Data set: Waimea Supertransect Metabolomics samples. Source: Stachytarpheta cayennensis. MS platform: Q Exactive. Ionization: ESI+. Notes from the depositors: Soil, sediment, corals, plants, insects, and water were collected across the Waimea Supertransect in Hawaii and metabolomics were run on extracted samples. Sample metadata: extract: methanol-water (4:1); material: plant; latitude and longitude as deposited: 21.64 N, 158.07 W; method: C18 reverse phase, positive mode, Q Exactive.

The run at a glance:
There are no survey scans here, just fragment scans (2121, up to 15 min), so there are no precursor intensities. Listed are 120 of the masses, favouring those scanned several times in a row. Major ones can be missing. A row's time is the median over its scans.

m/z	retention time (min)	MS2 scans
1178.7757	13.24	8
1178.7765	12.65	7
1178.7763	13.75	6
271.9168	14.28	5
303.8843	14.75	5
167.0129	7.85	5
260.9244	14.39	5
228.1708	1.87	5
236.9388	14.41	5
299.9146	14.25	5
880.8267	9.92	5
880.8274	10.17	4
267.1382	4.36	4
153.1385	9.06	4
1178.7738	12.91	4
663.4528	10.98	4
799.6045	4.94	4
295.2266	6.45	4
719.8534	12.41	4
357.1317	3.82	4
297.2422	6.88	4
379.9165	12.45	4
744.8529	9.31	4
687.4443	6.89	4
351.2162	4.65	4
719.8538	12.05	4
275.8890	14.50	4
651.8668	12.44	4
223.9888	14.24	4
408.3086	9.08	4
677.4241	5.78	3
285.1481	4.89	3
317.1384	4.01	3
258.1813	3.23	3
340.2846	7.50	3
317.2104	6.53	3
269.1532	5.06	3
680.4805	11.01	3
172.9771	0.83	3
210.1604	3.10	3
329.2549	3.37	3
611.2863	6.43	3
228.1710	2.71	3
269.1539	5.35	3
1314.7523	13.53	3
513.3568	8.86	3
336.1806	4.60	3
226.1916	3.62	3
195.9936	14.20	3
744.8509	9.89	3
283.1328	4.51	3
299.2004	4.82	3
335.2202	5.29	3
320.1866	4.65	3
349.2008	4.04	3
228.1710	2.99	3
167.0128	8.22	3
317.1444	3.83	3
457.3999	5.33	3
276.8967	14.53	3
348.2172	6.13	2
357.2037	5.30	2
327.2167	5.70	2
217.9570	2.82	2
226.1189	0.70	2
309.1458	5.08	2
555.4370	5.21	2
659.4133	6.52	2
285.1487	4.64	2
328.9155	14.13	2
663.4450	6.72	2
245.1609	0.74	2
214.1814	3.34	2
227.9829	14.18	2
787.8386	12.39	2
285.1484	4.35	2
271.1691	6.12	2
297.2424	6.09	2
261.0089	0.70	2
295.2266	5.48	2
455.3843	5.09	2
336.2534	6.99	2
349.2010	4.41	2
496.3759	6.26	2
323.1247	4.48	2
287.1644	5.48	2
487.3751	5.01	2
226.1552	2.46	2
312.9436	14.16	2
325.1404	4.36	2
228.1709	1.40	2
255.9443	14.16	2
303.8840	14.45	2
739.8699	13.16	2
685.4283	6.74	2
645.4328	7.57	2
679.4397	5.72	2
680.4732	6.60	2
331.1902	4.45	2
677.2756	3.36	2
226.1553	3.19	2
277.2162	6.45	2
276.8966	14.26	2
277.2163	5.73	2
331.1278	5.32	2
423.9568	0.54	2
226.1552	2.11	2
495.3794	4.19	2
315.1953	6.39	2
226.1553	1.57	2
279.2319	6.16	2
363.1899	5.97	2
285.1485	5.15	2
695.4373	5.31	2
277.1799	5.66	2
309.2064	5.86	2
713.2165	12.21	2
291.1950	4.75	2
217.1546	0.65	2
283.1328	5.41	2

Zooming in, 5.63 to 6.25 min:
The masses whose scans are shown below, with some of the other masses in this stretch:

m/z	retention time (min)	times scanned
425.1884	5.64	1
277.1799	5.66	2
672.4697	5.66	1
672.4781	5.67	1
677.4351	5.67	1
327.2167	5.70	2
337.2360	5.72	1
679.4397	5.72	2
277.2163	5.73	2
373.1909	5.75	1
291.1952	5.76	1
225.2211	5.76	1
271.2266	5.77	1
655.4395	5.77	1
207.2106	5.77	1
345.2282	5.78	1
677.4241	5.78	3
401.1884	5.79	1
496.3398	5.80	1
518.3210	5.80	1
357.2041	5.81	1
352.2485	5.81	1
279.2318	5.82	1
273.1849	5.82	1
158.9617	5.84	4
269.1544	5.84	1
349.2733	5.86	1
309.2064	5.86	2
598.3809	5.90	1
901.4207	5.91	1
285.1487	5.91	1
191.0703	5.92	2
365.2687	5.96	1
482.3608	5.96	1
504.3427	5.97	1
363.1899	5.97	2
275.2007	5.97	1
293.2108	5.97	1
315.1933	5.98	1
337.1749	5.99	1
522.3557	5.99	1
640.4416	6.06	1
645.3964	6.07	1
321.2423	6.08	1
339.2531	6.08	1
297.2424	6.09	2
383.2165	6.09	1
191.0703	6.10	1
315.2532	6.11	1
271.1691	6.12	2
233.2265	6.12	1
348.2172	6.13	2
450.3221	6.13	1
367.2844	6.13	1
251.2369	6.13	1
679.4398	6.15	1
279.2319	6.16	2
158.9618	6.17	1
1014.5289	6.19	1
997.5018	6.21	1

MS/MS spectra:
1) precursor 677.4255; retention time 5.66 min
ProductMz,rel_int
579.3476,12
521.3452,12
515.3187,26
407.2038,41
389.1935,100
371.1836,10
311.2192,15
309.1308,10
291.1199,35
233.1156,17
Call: Ion formula probably C38H61O10+. Another ion of the same compound would help confirm this.

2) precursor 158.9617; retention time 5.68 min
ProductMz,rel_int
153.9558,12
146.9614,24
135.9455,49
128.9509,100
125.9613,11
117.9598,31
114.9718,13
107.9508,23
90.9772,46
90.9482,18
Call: Reads as salt cluster ion. (p = 0.80)

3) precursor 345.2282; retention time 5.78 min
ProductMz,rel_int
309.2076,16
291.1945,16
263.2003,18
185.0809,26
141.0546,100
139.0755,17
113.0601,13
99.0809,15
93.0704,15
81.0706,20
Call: Ion formula probably C18H33O6+. Another ion of the same compound would help confirm this. (p = 0.65).
Annotated peaks: 309.2076: C18H29O4+ loss of 2 H2O; 263.2003: C17H27O2+; 185.0809: C9H13O4+; 141.0546: C7H9O3+; 139.0755: C8H11O2+; 113.0601: C6H9O2+; 99.0809: C6H11O+; 93.0704: C7H9+; 81.0706: C6H9+

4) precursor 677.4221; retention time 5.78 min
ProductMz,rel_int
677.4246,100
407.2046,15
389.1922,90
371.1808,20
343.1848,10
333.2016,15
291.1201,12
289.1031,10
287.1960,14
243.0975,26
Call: Ion formula probably C36H62NaO10+. This scan alone may not settle the call.

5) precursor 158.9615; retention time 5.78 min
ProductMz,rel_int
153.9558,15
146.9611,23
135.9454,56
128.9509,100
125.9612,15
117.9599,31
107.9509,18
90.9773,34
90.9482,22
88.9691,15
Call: Reads as salt cluster ion. (p = 0.80)

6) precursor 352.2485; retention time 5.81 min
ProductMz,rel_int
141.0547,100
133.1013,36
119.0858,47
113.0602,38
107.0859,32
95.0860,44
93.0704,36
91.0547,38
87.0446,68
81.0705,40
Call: C20H34NO4+; most likely C20H30O4 as [M+NH4]+. No structure assigned. (p = 0.77).
Annotated peaks: 141.0547: C7H9O3+; 133.1013: C10H13+; 119.0858: C9H11+; 113.0602: C6H9O2+; 107.0859: C8H11+; 95.0860: C7H11+; 93.0704: C7H9+; 91.0547: C7H7+; 87.0446: C4H7O2+; 81.0705: C6H9+

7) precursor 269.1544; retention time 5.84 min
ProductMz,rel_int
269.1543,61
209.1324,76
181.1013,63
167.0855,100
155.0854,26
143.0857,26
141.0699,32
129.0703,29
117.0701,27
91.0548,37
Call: Ion formula C18H21O2+; adduct and structure open. (p = 1.00).
Annotated peaks: 269.1543: precursor; 209.1324: C16H17+ loss of C2H4O2; 181.1013: C14H13+ loss of C4H8O2; 167.0855: C13H11+; 155.0854: C12H11+; 143.0857: C11H11+; 141.0699: C11H9+; 129.0703: C10H9+; 117.0701: C9H9+; 91.0548: C7H7+

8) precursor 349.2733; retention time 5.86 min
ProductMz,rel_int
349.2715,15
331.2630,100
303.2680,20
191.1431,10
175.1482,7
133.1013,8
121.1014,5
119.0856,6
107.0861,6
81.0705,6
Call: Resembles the [M+H-H2O]+ spectrum of FA 18:3 (m/z 261.2213); the precursor differs by +C4H8O2. (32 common, 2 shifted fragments) Ion formula C22H37O3+. The link is tentative.
Annotated peaks: 349.2715: precursor; 331.2630: C22H35O2+ loss of H2O; 175.1482: C13H19+; 133.1013: C10H13+; 121.1014: C9H13+; 119.0856: C9H11+; 107.0861: C8H11+; 81.0705: C6H9+

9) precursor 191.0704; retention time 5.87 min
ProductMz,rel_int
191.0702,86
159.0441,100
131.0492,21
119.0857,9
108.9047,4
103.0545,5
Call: Ion formula C11H11O3+; adduct and structure open. (p = 1.00).
Annotated peaks: 191.0702: precursor; 159.0441: C10H7O2+ loss of CH4O; 131.0492: C9H7O+ loss of C2H4O2; 119.0857: C9H11+ loss of C2O3; 103.0545: C8H7+ loss of C3H4O3

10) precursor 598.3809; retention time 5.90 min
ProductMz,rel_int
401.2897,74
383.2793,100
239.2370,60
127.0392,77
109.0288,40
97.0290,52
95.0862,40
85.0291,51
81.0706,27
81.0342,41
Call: C28H56NO12+; most likely C28H52O12 as [M+NH4]+. No structure assigned. (p = 0.96).
Annotated peaks: 401.2897: C22H41O6+; 239.2370: C16H31O+; 127.0392: C6H7O3+; 109.0288: C6H5O2+; 97.0290: C5H5O2+; 95.0862: C7H11+; 85.0291: C4H5O2+; 81.0706: C6H9+; 81.0342: C5H5O+

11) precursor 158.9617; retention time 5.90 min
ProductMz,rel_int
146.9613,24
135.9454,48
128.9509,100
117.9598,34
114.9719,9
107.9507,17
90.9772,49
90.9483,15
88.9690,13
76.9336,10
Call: Reads as salt cluster ion. (p = 0.80)

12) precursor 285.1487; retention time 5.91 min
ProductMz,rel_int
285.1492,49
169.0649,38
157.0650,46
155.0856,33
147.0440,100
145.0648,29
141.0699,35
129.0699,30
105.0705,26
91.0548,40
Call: Ion formula C18H21O3+; adduct and structure open. (p = 0.93).
Annotated peaks: 285.1492: precursor; 169.0649: C12H9O+; 157.0650: C11H9O+; 155.0856: C12H11+; 147.0440: C9H7O2+; 145.0648: C10H9O+; 141.0699: C11H9+; 129.0699: C10H9+; 105.0705: C8H9+; 91.0548: C7H7+

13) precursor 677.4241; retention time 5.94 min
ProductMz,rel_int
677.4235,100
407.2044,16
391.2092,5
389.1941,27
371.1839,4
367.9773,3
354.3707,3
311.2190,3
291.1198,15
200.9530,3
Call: C36H62NaO10+; most likely C36H62O10 as [M+Na]+. No structure assigned. (p = 0.80).
Annotated peaks: 677.4235: precursor; 407.2044: C20H32NaO7+; 391.2092: C20H32NaO6+; 389.1941: C20H30NaO6+; 371.1839: C20H28NaO5+; 311.2190: C16H32NaO4+; 291.1198: C14H20NaO5+

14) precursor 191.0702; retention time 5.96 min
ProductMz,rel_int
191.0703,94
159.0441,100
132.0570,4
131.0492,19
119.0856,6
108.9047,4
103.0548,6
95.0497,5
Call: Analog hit: Sinapyl alcohol | COc1cc(C=CCO)cc(OC)c1O | [M+H-H2O]+ | delta -2.0157 | -H2. (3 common, 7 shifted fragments) That gives C11H11O3+. The link is tentative.
Annotated peaks: 191.0703: precursor; 159.0441: C10H7O2+ loss of CH4O; 131.0492: C9H7O+ loss of C2H4O2; 119.0856: C9H11+ loss of C2O3; 103.0548: C8H7+ loss of C3H4O3; 95.0497: C6H7O+ loss of C5H4O2

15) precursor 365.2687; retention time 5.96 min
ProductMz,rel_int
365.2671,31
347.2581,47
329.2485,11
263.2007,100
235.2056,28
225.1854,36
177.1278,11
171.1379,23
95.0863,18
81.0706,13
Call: Ion formula C22H37O4+; adduct and structure open. This scan alone may not settle the call. (p = 0.94).
Annotated peaks: 365.2671: precursor; 347.2581: C22H35O3+ loss of H2O; 329.2485: C22H33O2+ loss of 2 H2O; 263.2007: C17H27O2+; 235.2056: C16H27O+; 225.1854: C14H25O2+; 177.1278: C12H17O+; 171.1379: C10H19O2+; 95.0863: C7H11+; 81.0706: C6H9+

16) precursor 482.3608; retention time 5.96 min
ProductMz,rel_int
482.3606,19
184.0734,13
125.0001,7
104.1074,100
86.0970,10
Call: Probably LPC O-16:0, C24H52NO6P, as [M+H]+. (p = 0.84).
Annotated peaks: 482.3606: precursor; 184.0734: C5H15NO4P+; 125.0001: C2H6O4P+; 104.1074: C5H14NO+; 86.0970: C5H12N+

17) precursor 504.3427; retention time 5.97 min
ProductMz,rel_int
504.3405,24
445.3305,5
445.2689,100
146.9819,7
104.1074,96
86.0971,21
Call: Elutes with scan 16, and the two masses fit one molecule, C24H52NO6P, as [M+H]+ there and [M+Na]+ here. A weak lead: LPC O-16:0, C24H52NO6P, [M+Na]+. (p = 0.64).
Annotated peaks: 504.3405: precursor; 445.2689: C21H43NaO6P+ loss of C3H9N; 146.9819: C2H5NaO4P+; 104.1074: C5H14NO+; 86.0971: C5H12N+

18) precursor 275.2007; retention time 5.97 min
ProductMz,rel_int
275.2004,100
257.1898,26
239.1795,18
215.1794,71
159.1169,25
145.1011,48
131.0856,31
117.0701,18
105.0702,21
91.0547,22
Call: Ion formula C18H27O2+; adduct and structure open. (p = 1.00).
Annotated peaks: 275.2004: precursor; 257.1898: C18H25O+ loss of H2O; 239.1795: C18H23+ loss of 2 H2O; 215.1794: C16H23+ loss of C2H4O2; 159.1169: C12H15+; 145.1011: C11H13+; 131.0856: C10H11+; 117.0701: C9H9+; 105.0702: C8H9+; 91.0547: C7H7+

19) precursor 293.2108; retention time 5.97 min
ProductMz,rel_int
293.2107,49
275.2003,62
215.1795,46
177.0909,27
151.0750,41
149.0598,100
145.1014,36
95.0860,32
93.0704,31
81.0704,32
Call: Ion formula C18H29O3+; adduct and structure open. (p = 1.00).
Annotated peaks: 293.2107: precursor; 275.2003: C18H27O2+ loss of H2O; 215.1795: C16H23+ loss of C2H6O3; 177.0909: C11H13O2+; 151.0750: C9H11O2+; 149.0598: C9H9O2+; 145.1014: C11H13+; 95.0860: C7H11+; 93.0704: C7H9+; 81.0704: C6H9+

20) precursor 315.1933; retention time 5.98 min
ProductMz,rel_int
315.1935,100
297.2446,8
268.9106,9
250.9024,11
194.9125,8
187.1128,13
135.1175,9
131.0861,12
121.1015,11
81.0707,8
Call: Ion formula C18H28NaO3+; adduct and structure open. Another ion of the same compound would help confirm this. (p = 0.97).
Annotated peaks: 315.1935: precursor; 187.1128: C13H15O+; 135.1175: C10H15+; 131.0861: C10H11+; 121.1015: C9H13+; 81.0707: C6H9+

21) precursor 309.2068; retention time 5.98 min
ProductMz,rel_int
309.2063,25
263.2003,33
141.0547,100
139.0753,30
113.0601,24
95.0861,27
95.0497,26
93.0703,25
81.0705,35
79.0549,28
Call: Ion formula C18H29O4+; adduct and structure open. (p = 0.99).
Annotated peaks: 309.2063: precursor; 263.2003: C17H27O2+ loss of CH2O2; 141.0547: C7H9O3+; 139.0753: C8H11O2+; 113.0601: C6H9O2+; 95.0861: C7H11+; 95.0497: C6H7O+; 93.0703: C7H9+; 81.0705: C6H9+; 79.0549: C6H7+

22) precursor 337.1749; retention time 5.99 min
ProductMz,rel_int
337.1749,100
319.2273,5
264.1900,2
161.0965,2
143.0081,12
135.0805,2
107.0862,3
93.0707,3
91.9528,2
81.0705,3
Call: By mass alone: 107.0862 C8H11+, 93.0707 C7H9+, 81.0705 C6H9+. No formula scored well. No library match.

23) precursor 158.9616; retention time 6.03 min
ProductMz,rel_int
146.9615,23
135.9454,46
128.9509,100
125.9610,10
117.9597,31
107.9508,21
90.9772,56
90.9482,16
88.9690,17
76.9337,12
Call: Reads as salt cluster ion. (p = 0.80)

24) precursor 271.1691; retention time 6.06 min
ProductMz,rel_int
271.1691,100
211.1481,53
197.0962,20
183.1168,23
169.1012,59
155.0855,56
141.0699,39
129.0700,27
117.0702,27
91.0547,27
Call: Ion formula C18H23O2+; adduct and structure open. (p = 1.00).
Annotated peaks: 271.1691: precursor; 211.1481: C16H19+ loss of C2H4O2; 197.0962: C14H13O+ loss of C4H10O; 183.1168: C14H15+ loss of C4H8O2; 169.1012: C13H13+; 155.0855: C12H11+; 141.0699: C11H9+; 129.0700: C10H9+; 117.0702: C9H9+; 91.0547: C7H7+

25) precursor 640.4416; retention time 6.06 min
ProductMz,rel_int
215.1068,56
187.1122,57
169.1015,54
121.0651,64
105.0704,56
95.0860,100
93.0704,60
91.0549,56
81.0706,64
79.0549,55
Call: C35H62NO9+; most likely C35H58O9 as [M+NH4]+. No structure assigned. (p = 0.76).
Annotated peaks: 215.1068: C14H15O2+; 187.1122: C13H15O+; 169.1015: C13H13+; 121.0651: C8H9O+; 105.0704: C8H9+; 95.0860: C7H11+; 93.0704: C7H9+; 91.0549: C7H7+; 81.0706: C6H9+; 79.0549: C6H7+

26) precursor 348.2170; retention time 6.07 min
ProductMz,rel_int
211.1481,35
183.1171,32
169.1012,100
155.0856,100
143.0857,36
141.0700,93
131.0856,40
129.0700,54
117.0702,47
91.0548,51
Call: Ion formula C20H30NO4+; adduct and structure open. (p = 1.00).
Annotated peaks: 211.1481: C16H19+; 183.1171: C14H15+; 169.1012: C13H13+; 155.0856: C12H11+; 143.0857: C11H11+; 141.0700: C11H9+; 131.0856: C10H11+; 129.0700: C10H9+; 117.0702: C9H9+; 91.0548: C7H7+

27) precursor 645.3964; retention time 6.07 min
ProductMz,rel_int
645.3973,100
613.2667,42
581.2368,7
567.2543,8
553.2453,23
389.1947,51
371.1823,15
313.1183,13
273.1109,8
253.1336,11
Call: Elutes with scan 25, and the two masses fit one molecule, C35H58O9, as [M+NH4]+ there and [M+Na]+ here. The ion is then C35H58NaO9+.

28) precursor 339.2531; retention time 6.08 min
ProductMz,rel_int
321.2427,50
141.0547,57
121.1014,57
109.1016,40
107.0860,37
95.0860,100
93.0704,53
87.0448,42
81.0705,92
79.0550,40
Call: C20H35O4+; most likely C20H34O4 as [M+H]+. No structure assigned. (p = 0.82).
Annotated peaks: 321.2427: C20H33O3+ loss of H2O; 141.0547: C7H9O3+; 121.1014: C9H13+; 109.1016: C8H13+; 107.0860: C8H11+; 95.0860: C7H11+; 93.0704: C7H9+; 87.0448: C4H7O2+; 81.0705: C6H9+; 79.0550: C6H7+

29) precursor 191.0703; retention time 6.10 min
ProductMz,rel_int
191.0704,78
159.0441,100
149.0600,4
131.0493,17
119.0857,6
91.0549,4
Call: Ion formula C11H11O3+; adduct and structure open. (p = 1.00).
Annotated peaks: 191.0704: precursor; 159.0441: C10H7O2+ loss of CH4O; 149.0600: C9H9O2+ loss of C2H2O; 131.0493: C9H7O+ loss of C2H4O2; 119.0857: C9H11+ loss of C2O3; 91.0549: C7H7+

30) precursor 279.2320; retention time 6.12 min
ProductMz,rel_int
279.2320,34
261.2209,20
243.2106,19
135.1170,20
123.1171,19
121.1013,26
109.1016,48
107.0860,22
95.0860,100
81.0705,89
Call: C18H30O2, seen as [M+H]+: FA 18:3. Double-bond position and branching are not determined.
Annotated peaks: 279.2320: precursor; 261.2209: C18H29O+ loss of H2O; 243.2106: C18H27+ loss of 2 H2O; 135.1170: C10H15+; 123.1171: C9H15+; 121.1013: C9H13+; 109.1016: C8H13+; 107.0860: C8H11+; 95.0860: C7H11+; 81.0705: C6H9+

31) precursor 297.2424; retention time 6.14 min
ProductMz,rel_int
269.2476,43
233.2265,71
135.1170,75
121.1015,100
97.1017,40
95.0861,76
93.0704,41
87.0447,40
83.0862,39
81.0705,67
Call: Ion formula C18H33O3+; adduct and structure open. (p = 0.99).
Annotated peaks: 269.2476: C17H33O2+ loss of CO; 233.2265: C17H29+ loss of CH2O2 + H2O; 135.1170: C10H15+; 121.1015: C9H13+; 97.1017: C7H13+; 95.0861: C7H11+; 93.0704: C7H9+; 87.0447: C4H7O2+; 83.0862: C6H11+; 81.0705: C6H9+

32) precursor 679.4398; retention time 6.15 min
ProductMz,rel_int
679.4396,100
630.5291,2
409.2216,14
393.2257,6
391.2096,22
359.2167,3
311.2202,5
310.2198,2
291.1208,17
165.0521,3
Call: C36H64NaO10+; most likely C36H64O10 as [M+Na]+. No structure assigned. (p = 0.90).
Annotated peaks: 679.4396: precursor; 393.2257: C20H34NaO6+; 391.2096: C20H32NaO6+; 311.2202: C16H32NaO4+; 291.1208: C14H20NaO5+; 165.0521: C7H10NaO3+

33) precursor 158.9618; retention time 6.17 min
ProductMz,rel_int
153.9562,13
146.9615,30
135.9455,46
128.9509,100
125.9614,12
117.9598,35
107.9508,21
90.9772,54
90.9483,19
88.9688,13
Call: Reads as salt cluster ion. (p = 0.80)

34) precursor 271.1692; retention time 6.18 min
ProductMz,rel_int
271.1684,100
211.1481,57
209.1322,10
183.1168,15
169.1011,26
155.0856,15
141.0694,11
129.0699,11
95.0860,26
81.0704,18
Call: Ion formula C18H23O2+; adduct and structure open. (p = 1.00).
Annotated peaks: 271.1684: precursor; 211.1481: C16H19+ loss of C2H4O2; 209.1322: C16H17+ loss of C2H6O2; 183.1168: C14H15+ loss of C4H8O2; 169.1011: C13H13+; 155.0856: C12H11+; 141.0694: C11H9+; 129.0699: C10H9+; 95.0860: C7H11+; 81.0704: C6H9+

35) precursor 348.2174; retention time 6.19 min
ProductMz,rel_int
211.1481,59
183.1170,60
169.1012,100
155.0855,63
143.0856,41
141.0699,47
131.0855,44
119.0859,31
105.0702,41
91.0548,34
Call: Ion formula C20H30NO4+; adduct and structure open. (p = 1.00).
Annotated peaks: 211.1481: C16H19+; 183.1170: C14H15+; 169.1012: C13H13+; 155.0855: C12H11+; 143.0856: C11H11+; 141.0699: C11H9+; 131.0855: C10H11+; 119.0859: C9H11+; 105.0702: C8H9+; 91.0548: C7H7+

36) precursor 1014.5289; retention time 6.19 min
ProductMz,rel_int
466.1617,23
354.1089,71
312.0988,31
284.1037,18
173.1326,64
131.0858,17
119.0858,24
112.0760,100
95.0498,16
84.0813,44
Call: Ion formula probably C51H76N5O16+. Another ion of the same compound would help confirm this. (p = 0.71).
Annotated peaks: 354.1089: C18H16N3O5+; 312.0988: C16H14N3O4+; 284.1037: C15H14N3O3+; 173.1326: C13H17+; 131.0858: C10H11+; 119.0858: C9H11+; 112.0760: C6H10NO+; 95.0498: C6H7O+; 84.0813: C5H10N+

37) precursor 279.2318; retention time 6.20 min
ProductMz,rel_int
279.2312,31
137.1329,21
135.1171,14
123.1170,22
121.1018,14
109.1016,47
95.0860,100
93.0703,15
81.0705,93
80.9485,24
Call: Probably FA 18:3, C18H30O2, as [M+H]+. (p = 0.81).
Annotated peaks: 279.2312: precursor; 137.1329: C10H17+; 135.1171: C10H15+; 123.1170: C9H15+; 121.1018: C9H13+; 109.1016: C8H13+; 95.0860: C7H11+; 93.0703: C7H9+; 81.0705: C6H9+

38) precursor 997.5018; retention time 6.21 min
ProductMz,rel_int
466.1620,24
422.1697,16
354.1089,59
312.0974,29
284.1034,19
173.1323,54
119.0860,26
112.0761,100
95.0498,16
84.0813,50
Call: [M+H]+ of C51H72N4O16; a weak lead is Mycalolide C, COC(C)C(=O)OC(CCC(C)C(CC1OC(=O)CC(O)CC=CC(=O)C(C)C(OC)c2coc(n2)-c2coc(n2)-c2coc(n2)C=CCC(OC)C1C)OC)C(C)C(OC(C)=O)C(C)C=CN(C)C=O or something close to it. (p = 0.50).
Annotated peaks: 354.1089: C18H16N3O5+; 312.0974: C16H14N3O4+; 284.1034: C15H14N3O3+; 173.1323: C13H17+; 119.0860: C9H11+; 112.0761: C6H10NO+; 95.0498: C6H7O+; 84.0813: C5H10N+
Possible structures for C51H72N4O16 [M+H]+ (probability): Mycalolide C, COC(C)C(=O)OC(CCC(C)C(CC1OC(=O)CC(O)CC=CC(=O)C(C)C(OC)c2coc(n2)-c2coc(n2)-c2coc(n2)C=CCC(OC)C1C)OC)C(C)C(OC(C)=O)C(C)C=CN(C)C=O 40%; none of these 60%

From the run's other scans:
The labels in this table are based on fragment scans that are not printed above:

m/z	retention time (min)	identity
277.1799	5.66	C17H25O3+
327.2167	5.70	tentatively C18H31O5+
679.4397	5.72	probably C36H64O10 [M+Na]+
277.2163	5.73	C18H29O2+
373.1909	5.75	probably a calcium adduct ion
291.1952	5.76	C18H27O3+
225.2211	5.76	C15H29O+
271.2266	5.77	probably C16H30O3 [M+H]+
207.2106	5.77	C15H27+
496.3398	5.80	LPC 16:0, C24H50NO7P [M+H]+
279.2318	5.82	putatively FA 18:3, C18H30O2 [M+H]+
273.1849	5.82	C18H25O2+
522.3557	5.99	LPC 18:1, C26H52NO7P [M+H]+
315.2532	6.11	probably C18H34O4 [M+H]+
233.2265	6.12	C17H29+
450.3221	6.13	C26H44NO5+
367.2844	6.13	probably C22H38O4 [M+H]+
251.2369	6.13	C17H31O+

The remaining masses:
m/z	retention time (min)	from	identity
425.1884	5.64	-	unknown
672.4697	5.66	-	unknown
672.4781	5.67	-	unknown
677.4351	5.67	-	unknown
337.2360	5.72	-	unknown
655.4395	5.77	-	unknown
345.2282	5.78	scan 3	tentatively C18H33O6+
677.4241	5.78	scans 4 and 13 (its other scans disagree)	probably C36H62O10 [M+Na]+
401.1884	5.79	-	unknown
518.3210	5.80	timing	probably [M+Na]+ of the molecule that gives 496.3398 (LPC 16:0)
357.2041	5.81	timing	probably [M+Na]+ of the molecule that gives 352.2485 (C20H30O4)
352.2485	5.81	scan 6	probably C20H30O4 [M+NH4]+
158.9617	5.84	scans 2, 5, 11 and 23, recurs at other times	probably a salt cluster ion (perhaps background, or a peak's tail)
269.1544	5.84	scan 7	C18H21O2+
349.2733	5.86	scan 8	C22H37O3+
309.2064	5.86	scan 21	C18H29O4+
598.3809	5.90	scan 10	probably C28H52O12 [M+NH4]+
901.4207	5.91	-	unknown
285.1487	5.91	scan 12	C18H21O3+
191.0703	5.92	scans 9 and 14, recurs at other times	C11H11O3+ (perhaps background, or a peak's tail)
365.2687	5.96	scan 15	probably C22H37O4+
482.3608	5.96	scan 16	likely LPC O-16:0, C24H52NO6P [M+H]+
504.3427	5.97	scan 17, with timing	probably [M+Na]+ of the molecule that gives 482.3608 (likely LPC O-16:0)
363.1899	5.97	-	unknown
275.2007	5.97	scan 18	C18H27O2+
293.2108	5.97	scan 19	C18H29O3+
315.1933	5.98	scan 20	probably C18H28NaO3+
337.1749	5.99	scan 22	unknown
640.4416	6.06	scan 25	probably C35H58O9 [M+NH4]+
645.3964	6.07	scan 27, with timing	probably [M+Na]+ of the molecule that gives 640.4416 (C35H58O9)
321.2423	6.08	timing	probably [M+H-H2O]+ of the molecule that gives 339.2531 (C20H34O4)
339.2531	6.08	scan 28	probably C20H34O4 [M+H]+
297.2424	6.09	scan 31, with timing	probably [M+H-H2O]+ of the molecule that gives 315.2532 (C18H34O4)
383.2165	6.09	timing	probably [M+2Na-H]+ of the molecule that gives 339.2531 (C20H34O4)
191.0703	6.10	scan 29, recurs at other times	C11H11O3+ (perhaps background, or a peak's tail)
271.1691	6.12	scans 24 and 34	C18H23O2+
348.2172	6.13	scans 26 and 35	C20H30NO4+
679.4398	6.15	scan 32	probably C36H64O10 [M+Na]+
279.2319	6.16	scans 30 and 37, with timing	putatively FA 18:3, C18H30O2 [M+H]+, though it may just be [M+H-2H2O]+ of the molecule that gives 315.2532 (C18H34O4)
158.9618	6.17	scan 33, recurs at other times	probably a salt cluster ion (perhaps background, or a peak's tail)
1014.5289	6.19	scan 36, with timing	probably [M+NH4]+ of the molecule that gives 997.5018 (tentatively Mycalolide C or an isomer)
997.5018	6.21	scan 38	tentatively Mycalolide C or an isomer, C51H72N4O16 [M+H]+

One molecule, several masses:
- At 5.80 min, 2 masses probably come from one molecule, LPC 16:0 (C24H50NO7P): 496.3398 [M+H]+ and 518.3210 [M+Na]+.
- At 5.81 min, 2 masses probably come from one molecule, C20H30O4: 352.2485 [M+NH4]+ and 357.2041 [M+Na]+.
- At 5.96 min, 2 masses probably come from one molecule, likely LPC O-16:0 (C24H52NO6P): 482.3608 [M+H]+ and 504.3427 [M+Na]+.
- At 6.06 min, 2 masses probably come from one molecule, C35H58O9: 640.4416 [M+NH4]+ and 645.3964 [M+Na]+.
- At 6.08 min, 3 masses probably come from one molecule, C20H34O4: 339.2531 [M+H]+, 321.2423 [M+H-H2O]+ and 383.2165 [M+2Na-H]+.
- At 6.11 min, 2 masses probably come from one molecule, C18H34O4: 315.2532 [M+H]+ and 297.2424 [M+H-H2O]+.
- At 6.21 min, 2 masses probably come from one molecule, tentatively Mycalolide C or an isomer (C51H72N4O16): 997.5018 [M+H]+ and 1014.5289 [M+NH4]+.